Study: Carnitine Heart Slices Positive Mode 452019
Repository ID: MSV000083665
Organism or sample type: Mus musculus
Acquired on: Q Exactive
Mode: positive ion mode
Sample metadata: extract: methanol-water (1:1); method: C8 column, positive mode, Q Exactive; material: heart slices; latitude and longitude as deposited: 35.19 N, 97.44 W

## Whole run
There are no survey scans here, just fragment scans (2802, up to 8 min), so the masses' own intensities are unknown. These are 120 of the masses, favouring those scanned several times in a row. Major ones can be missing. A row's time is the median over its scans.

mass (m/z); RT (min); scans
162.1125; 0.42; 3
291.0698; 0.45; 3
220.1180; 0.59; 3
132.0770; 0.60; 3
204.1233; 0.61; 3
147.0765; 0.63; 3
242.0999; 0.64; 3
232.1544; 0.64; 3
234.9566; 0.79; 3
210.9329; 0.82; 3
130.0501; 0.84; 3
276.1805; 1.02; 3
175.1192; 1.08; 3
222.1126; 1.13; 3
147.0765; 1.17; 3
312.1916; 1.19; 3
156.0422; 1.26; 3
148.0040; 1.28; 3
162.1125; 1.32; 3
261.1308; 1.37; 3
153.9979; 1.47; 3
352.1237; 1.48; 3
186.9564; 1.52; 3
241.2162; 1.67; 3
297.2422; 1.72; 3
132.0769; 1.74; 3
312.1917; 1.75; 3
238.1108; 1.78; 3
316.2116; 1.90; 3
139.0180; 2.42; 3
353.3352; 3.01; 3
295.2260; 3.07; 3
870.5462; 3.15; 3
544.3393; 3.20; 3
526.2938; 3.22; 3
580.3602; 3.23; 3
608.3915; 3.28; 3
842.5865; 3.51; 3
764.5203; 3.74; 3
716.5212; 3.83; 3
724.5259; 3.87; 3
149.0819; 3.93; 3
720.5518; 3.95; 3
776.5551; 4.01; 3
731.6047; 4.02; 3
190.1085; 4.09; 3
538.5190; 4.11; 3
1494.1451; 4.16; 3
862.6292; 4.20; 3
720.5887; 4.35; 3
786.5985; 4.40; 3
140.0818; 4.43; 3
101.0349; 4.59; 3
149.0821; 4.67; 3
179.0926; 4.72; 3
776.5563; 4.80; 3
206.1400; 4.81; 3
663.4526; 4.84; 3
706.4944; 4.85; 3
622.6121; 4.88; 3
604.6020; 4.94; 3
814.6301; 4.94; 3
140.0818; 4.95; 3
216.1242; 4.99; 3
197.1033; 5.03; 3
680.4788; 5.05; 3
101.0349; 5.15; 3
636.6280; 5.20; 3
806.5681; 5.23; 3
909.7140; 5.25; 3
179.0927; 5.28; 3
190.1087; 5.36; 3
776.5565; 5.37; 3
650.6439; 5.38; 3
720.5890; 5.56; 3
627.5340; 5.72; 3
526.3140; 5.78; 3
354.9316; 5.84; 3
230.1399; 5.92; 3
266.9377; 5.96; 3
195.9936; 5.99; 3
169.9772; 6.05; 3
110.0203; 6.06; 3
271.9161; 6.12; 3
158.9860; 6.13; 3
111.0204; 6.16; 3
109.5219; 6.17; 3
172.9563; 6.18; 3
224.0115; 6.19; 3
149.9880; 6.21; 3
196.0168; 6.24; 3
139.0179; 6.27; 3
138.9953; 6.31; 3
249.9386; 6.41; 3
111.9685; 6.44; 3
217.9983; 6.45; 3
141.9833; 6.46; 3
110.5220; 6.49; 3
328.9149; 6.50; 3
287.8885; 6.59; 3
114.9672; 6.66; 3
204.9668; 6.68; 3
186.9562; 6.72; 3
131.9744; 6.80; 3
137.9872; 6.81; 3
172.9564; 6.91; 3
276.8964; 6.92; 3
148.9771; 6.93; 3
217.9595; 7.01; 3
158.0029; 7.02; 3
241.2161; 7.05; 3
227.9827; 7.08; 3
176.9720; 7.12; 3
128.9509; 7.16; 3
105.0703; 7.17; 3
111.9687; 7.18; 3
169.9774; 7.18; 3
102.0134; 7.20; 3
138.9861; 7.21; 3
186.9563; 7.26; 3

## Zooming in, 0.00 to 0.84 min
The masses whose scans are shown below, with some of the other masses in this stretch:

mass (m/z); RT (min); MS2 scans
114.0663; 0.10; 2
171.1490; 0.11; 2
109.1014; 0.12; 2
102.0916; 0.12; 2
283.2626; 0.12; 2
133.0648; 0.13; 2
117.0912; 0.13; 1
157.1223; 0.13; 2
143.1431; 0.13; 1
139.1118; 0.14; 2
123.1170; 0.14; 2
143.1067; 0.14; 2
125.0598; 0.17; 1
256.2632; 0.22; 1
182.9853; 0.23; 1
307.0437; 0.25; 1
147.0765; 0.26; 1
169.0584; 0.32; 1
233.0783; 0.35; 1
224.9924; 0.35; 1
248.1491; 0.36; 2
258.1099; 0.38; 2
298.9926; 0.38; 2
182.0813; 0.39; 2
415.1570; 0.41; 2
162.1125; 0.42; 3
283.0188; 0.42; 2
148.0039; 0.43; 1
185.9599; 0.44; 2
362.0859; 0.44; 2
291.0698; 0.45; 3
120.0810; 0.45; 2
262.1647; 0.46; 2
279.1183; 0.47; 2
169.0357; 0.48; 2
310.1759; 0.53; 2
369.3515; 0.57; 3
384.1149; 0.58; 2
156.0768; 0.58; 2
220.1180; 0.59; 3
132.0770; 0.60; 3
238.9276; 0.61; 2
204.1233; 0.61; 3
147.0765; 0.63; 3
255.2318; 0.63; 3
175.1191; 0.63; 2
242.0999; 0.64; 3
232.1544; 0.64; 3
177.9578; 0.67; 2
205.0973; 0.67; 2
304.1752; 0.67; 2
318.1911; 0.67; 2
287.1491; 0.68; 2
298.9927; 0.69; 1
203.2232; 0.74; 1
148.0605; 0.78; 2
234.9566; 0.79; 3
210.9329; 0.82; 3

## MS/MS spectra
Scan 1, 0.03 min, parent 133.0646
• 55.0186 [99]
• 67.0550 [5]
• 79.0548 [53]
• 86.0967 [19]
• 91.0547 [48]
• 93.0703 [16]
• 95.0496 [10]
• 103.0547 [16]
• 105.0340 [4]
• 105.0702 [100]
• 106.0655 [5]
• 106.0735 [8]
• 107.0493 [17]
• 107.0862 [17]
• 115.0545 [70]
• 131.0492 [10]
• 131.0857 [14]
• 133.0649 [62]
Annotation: Losses from the precursor: H2O to 115.0545, CO to 105.0702, C2H2O to 91.0547, C6H6 to 55.0186. By mass alone: 115.0545 C9H7+, 107.0493 C7H7O+, 105.0702 C8H9+, 103.0547 C8H7+, 95.0496 C6H7O+, 93.0703 C7H9+, 91.0547 C7H7+, 86.0967 C5H12N+, 79.0548 C6H7+, 55.0186 C3H3O+. Commonly read as 91.0547 (benzyl or tropylium), 86.0967 (leucine or isoleucine immonium), though other structures fit. No confident formula. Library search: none.

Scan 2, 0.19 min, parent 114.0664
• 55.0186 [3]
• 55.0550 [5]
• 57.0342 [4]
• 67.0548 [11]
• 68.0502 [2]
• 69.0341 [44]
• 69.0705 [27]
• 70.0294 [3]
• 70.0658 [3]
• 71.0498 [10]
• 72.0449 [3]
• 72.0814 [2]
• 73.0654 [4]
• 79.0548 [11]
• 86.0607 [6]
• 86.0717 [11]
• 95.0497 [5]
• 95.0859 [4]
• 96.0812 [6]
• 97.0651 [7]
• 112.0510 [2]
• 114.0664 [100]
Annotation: C4H8N3O+; most likely C4H7N3O as [M+H]+. No structure assigned.

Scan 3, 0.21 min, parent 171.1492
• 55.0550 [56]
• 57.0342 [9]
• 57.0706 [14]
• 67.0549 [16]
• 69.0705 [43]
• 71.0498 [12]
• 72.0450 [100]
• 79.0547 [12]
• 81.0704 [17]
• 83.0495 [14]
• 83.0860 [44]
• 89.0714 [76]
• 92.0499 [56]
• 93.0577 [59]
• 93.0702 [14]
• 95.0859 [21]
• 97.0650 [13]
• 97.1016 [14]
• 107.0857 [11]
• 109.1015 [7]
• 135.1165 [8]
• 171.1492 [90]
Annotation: C9H19N2O+; most likely C9H18N2O as [M+H]+. No structure assigned.
Ranked candidates for C9H18N2O [M+H]+:
- 3-Cyclohexyl-1,1-dimethylurea, CN(C)C(=O)NC1CCCCC1, p=0.16
- none of these, p=0.84
Peaks:
- 55.0550 C4H7+
- 57.0342 C3H5O+
- 57.0706 C4H9+
- 67.0549 C5H7+
- 69.0705 C5H9+
- 71.0498 C4H7O+
- 72.0450 C3H6NO+ (loss of C6H13N)
- 79.0547 C6H7+
- 81.0704 C6H9+ (loss of C3H10N2O)
- 83.0495 C5H7O+ (loss of C4H12N2)
- 83.0860 C6H11+ (loss of C3H8N2O)
- 89.0714 C3H9N2O+ (loss of C6H10)
- 92.0499 C6H6N+
- 93.0577 C6H7N+•
- 93.0702 C7H9+
- 95.0859 C7H11+ (loss of C2H8N2O)
- 97.0650 C6H9O+ (loss of C3H10N2)
- 97.1016 C7H13+ (loss of C2H6N2O)
- 107.0857 C8H11+
- 109.1015 C8H13+ (loss of CH6N2O)
- 171.1492 precursor

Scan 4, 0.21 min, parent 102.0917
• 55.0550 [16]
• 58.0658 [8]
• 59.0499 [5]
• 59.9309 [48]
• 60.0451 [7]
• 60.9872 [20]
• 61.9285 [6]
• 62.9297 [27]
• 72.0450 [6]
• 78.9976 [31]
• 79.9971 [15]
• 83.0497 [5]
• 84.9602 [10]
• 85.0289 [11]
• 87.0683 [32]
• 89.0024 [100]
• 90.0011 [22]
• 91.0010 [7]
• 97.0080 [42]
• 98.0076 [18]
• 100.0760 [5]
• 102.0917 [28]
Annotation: Ion formula probably C5H12NO+. Some main peaks are unassigned, so the spectrum may be mixed.

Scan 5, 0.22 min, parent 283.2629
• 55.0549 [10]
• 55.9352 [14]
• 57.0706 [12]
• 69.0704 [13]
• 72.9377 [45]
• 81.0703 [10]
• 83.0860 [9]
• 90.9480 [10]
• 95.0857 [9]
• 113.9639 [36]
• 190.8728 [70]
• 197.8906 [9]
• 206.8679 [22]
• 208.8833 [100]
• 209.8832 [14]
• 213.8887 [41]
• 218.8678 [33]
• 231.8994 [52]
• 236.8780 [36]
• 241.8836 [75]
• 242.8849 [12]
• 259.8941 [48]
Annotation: Reads as inorganic or metal-containing ion.

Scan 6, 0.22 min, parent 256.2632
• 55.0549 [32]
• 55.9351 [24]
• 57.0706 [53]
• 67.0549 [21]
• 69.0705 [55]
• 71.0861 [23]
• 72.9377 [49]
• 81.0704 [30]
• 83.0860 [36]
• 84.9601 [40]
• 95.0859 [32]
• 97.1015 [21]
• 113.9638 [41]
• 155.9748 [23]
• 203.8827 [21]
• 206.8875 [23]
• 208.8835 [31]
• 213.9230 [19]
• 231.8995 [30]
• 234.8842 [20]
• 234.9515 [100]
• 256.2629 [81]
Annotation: Ion formula probably C16H34NO+. Some main peaks are unassigned, so the spectrum may be mixed.

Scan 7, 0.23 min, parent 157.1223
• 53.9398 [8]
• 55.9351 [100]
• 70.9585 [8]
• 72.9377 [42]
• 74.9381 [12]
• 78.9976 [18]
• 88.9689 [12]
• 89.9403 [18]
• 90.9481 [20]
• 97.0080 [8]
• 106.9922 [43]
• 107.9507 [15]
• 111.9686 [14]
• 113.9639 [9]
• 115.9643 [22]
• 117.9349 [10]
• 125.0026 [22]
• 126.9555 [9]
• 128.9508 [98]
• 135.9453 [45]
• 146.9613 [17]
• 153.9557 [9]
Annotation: Ion formula probably C9H17O2+. This scan alone may not settle the call. Some main peaks are unassigned, so the spectrum may be mixed.

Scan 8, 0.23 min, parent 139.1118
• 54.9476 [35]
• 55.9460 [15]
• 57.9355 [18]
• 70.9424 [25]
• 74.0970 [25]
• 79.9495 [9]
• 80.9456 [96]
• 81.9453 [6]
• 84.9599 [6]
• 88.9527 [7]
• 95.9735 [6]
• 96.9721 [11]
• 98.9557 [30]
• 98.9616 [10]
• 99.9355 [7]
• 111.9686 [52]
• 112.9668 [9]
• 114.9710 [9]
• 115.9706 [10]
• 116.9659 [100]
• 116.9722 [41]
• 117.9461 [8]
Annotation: Reads as inorganic or metal-containing ion.

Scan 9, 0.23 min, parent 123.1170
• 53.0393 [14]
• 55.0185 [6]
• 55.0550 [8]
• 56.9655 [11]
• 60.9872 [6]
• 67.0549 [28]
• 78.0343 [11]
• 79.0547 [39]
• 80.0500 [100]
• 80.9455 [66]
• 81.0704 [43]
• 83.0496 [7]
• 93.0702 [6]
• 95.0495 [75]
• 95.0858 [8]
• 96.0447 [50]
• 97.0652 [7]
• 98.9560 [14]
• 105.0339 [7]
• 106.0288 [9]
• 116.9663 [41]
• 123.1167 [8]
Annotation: Composition C9H15+; not identified further.

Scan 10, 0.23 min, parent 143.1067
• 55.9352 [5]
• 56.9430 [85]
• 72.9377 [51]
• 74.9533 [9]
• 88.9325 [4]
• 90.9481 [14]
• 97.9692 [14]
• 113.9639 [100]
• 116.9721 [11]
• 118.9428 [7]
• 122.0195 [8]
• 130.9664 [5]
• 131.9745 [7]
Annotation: Reads as inorganic or metal-containing ion.

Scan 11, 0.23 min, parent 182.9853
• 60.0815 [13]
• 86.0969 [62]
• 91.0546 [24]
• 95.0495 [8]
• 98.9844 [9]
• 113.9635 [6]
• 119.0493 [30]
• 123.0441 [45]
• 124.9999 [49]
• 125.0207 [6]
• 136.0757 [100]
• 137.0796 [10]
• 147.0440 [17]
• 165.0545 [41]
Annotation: Probably not a sample metabolite as such: iron adduct ion, FeC5H7N2O2+. This scan alone may not settle the call.

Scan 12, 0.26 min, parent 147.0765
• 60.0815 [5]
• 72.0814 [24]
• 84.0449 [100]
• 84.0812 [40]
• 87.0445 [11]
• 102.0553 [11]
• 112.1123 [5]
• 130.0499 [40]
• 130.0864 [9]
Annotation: Best structure, with high confidence: Glutamine, NC(=O)CCC(N)C(=O)O (C5H10N2O3, [M+H]+). Class: Carboxylic acids and derivatives.
Ranked candidates for C5H10N2O3 [M+H]+:
- Glutamine, NC(=O)CCC(N)C(=O)O, p=0.90
- none of these, p=0.10
Peaks:
- 60.0815 C3H10N+ (loss of C2HNO3)
- 72.0814 C4H10N+ (loss of CHNO3)
- 84.0449 C4H6NO+ (loss of CH5NO2)
- 87.0445 C4H7O2+ (loss of CH4N2O)
- 102.0553 C4H8NO2+ (loss of CH3NO)
- 130.0499 C5H8NO3+ (loss of NH3)

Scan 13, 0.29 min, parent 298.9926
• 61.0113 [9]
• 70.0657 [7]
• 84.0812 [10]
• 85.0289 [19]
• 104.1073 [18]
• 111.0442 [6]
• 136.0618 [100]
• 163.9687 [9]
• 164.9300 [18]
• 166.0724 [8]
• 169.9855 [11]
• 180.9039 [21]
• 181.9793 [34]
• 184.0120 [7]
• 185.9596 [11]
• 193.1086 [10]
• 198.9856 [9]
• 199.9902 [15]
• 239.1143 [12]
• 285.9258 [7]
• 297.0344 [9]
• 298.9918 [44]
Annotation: By mass alone: 85.0289 C4H5O2+, 84.0812 C5H10N+, 70.0657 C4H8N+. No confident formula. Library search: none.

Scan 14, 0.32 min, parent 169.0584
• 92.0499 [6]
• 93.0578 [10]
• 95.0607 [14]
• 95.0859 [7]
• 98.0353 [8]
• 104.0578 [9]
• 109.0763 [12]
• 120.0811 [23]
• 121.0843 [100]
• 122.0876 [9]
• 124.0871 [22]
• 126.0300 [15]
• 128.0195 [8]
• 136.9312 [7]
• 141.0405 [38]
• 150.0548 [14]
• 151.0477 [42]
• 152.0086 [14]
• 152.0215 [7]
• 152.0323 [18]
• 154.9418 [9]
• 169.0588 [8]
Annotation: Appears at about the same time as scan 12, and the two masses fit one molecule, C5H10N2O3, as [M+H]+ there and [M+Na]+ here. So this ion is probably C5H10N2NaO3+.

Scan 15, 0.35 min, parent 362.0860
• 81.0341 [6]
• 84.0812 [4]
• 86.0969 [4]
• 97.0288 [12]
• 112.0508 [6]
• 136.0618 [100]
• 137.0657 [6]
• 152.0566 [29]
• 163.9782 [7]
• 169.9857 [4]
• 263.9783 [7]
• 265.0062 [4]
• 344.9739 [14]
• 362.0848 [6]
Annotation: C11H17N5O7P+; most likely C11H16N5O7P as [M+H]+. No structure assigned.
Peaks:
- 81.0341 C5H5O+
- 84.0812 C5H10N+
- 86.0969 C5H12N+
- 97.0288 C5H5O2+
- 112.0508 C4H6N3O+
- 169.9857 C2H5NO6P+
- 362.0848 precursor

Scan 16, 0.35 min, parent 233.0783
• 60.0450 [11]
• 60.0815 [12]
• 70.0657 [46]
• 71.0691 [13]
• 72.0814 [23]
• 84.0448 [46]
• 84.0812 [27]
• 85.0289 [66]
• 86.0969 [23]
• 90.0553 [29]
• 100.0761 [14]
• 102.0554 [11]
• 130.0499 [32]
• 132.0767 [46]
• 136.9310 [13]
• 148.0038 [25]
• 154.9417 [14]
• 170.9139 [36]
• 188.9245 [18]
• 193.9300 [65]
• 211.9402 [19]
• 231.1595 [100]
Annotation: By mass alone: 130.0499 C5H8NO3+, 102.0554 C4H8NO2+, 100.0761 C5H10NO+, 90.0553 C3H8NO2+, 86.0969 C5H12N+, 85.0289 C4H5O2+, 84.0812 C5H10N+, 84.0448 C4H6NO+, 72.0814 C4H10N+, 70.0657 C4H8N+, 60.0815 C3H10N+, 60.0450 C2H6NO+. Commonly read as 86.0969 (leucine or isoleucine immonium), 85.0289 (the acylcarnitine marker), 84.0812 (lysine or pipecolate immonium), though other structures fit. No confident formula. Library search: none.

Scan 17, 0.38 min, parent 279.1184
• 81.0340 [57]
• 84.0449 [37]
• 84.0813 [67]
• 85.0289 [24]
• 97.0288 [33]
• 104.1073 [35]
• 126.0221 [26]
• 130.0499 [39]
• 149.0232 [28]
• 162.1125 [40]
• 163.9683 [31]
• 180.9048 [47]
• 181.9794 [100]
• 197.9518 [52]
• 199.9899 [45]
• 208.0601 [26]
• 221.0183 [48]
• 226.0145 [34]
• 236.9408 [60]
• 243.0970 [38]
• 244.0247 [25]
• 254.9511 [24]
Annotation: By mass alone: 130.0499 C5H8NO3+, 104.1073 C5H14NO+, 97.0288 C5H5O2+, 85.0289 C4H5O2+, 84.0813 C5H10N+, 84.0449 C4H6NO+, 81.0340 C5H5O+. Commonly read as 104.1073 (choline), 84.0813 (lysine or pipecolate immonium), 84.0449 (glutamate or glutamine fragment), though other structures fit. No confident formula. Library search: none.

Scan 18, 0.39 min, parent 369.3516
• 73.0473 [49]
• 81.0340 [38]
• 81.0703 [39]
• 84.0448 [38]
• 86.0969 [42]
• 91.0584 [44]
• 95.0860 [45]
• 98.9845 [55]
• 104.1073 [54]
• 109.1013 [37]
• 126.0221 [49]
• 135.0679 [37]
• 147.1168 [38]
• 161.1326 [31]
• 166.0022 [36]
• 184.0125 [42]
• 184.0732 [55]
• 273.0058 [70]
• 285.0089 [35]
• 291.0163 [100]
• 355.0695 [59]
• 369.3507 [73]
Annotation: By mass alone: 161.1326 C12H17+, 147.1168 C11H15+, 109.1013 C8H13+, 104.1073 C5H14NO+, 95.0860 C7H11+, 86.0969 C5H12N+, 84.0448 C4H6NO+, 81.0703 C6H9+, 81.0340 C5H5O+. Commonly read as 104.1073 (choline), 84.0448 (glutamate or glutamine fragment), though other structures fit. No confident formula. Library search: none.

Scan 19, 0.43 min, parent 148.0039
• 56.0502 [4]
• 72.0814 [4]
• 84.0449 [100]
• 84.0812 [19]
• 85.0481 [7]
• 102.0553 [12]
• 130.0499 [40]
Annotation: Ion formula probably C2H7NNaO3S+. The call may need more than this one scan. Some main peaks are unassigned, so the spectrum may be mixed.

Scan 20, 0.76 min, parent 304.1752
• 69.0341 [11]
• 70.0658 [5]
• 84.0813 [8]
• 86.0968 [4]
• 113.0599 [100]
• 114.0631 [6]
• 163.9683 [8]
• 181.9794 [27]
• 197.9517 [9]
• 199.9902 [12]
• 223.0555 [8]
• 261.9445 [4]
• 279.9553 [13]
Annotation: [M+NH4]+ of C14H22O6, probably C=C(C)C(=O)OCCOCCOCCOC(=O)C(=C)C.
Ranked candidates for C14H22O6 [M+NH4]+:
- C=C(C)C(=O)OCCOCCOCCOC(=O)C(=C)C, p=0.71
- none of these, p=0.29
Peaks:
- 69.0341 C4H5O+ from *C(=O)C(=C)C
- 113.0599 C6H9O2+ from *CCOC(=O)C(=C)C

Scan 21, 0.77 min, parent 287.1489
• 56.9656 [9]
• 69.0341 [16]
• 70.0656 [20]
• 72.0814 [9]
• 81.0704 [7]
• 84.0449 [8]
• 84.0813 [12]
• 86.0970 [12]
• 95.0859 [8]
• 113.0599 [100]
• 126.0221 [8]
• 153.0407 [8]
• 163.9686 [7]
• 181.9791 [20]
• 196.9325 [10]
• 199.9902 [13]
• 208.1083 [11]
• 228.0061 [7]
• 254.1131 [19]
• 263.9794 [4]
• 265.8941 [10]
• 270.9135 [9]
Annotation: By mass alone: 113.0599 C6H9O2+, 95.0859 C7H11+, 86.0970 C5H12N+, 84.0813 C5H10N+, 84.0449 C4H6NO+, 81.0704 C6H9+, 72.0814 C4H10N+, 70.0656 C4H8N+, 69.0341 C4H5O+. Commonly read as 70.0656 (proline immonium), though other structures fit. No confident formula. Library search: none.

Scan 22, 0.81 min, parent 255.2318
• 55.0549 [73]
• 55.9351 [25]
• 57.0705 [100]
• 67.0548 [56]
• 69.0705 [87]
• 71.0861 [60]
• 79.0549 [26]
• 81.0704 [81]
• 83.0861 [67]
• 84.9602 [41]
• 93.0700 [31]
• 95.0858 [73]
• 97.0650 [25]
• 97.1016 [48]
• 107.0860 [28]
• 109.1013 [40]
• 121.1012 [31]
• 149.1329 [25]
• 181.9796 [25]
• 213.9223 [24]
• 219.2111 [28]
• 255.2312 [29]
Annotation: Losses from the precursor: 2 H2O to 219.2111. By mass alone: 109.1013 C8H13+, 97.1016 C7H13+, 97.0650 C6H9O+, 95.0858 C7H11+, 83.0861 C6H11+, 81.0704 C6H9+, 71.0861 C5H11+, 69.0705 C5H9+, 67.0548 C5H7+, 57.0705 C4H9+, 55.0549 C4H7+. No confident formula. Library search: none.

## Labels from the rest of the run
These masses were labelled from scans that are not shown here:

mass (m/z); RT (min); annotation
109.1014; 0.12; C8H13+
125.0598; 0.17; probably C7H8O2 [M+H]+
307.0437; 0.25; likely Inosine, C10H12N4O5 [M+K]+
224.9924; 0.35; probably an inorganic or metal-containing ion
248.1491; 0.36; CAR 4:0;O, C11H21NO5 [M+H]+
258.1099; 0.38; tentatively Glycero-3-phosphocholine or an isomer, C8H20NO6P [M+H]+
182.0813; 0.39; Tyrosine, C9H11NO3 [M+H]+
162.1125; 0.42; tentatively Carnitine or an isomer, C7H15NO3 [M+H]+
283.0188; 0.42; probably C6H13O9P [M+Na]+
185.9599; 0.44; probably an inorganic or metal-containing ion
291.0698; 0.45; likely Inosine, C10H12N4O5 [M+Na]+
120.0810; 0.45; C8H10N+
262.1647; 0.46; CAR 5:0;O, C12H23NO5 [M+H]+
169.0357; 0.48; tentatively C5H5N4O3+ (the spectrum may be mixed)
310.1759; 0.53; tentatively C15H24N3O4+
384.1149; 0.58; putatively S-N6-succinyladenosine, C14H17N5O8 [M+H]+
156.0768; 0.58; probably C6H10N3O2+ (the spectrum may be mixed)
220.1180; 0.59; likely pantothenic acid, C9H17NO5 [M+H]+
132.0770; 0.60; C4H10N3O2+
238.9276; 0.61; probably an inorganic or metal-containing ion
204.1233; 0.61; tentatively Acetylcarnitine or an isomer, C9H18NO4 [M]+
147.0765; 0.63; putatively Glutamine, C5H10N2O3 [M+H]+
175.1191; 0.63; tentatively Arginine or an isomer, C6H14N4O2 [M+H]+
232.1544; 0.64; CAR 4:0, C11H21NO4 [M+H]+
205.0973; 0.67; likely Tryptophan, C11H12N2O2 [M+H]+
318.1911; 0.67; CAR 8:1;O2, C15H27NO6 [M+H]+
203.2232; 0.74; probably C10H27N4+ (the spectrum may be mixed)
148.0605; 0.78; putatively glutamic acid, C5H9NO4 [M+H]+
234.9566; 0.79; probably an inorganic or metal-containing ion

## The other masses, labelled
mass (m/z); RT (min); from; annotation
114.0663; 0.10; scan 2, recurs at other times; probably C4H7N3O [M+H]+ (perhaps background, or a peak's tail)
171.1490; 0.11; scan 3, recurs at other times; probably C9H18N2O [M+H]+ (perhaps background, or a peak's tail)
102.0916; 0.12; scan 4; tentatively C5H12NO+ (the spectrum may be mixed)
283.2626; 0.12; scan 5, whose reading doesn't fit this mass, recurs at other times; unknown (perhaps background, or a peak's tail)
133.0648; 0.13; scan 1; unknown
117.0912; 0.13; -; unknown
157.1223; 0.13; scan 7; tentatively C9H17O2+ (the spectrum may be mixed)
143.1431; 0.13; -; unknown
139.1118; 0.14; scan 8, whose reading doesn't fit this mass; unknown
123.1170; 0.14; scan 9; probably C9H15+
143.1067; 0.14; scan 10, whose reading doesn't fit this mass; unknown
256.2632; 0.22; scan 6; tentatively C16H34NO+ (the spectrum may be mixed)
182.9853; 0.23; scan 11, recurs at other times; probably an iron adduct ion (perhaps background, or a peak's tail)
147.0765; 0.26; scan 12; Glutamine, C5H10N2O3 [M+H]+
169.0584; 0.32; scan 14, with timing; probably [M+Na]+ of the molecule that gives 147.0765 (Glutamine)
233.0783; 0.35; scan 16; unknown
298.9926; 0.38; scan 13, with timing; probably [M+K]+ of the molecule that gives 283.0188 (C6H13O9P)
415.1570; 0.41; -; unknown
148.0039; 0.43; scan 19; tentatively C2H7NNaO3S+ (the spectrum may be mixed)
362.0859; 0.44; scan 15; probably C11H16N5O7P [M+H]+
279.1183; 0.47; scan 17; unknown
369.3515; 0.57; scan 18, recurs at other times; unknown (perhaps background, or a peak's tail)
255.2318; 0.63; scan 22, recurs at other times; unknown (perhaps background, or a peak's tail)
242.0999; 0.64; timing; probably [M+Na]+ of the molecule that gives 220.1180 (likely pantothenic acid)
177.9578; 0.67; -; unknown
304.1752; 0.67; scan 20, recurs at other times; likely C=C(C)C(=O)OCCOCCOCCOC(=O)C(=C)C, C14H22O6 [M+NH4]+, usually a lab contaminant (perhaps background, or a peak's tail)
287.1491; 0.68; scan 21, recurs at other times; unknown (perhaps background, or a peak's tail)
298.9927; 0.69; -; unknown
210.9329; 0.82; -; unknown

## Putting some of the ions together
- At 0.26 min, 2 masses probably come from one molecule, Glutamine (C5H10N2O3): 147.0765 [M+H]+ and 169.0584 [M+Na]+.
- At 0.42 min, 2 masses probably come from one molecule, C6H13O9P: 283.0188 [M+Na]+ and 298.9926 [M+K]+.
- At 0.59 min, 2 masses probably come from one molecule, likely pantothenic acid (C9H17NO5): 220.1180 [M+H]+ and 242.0999 [M+Na]+.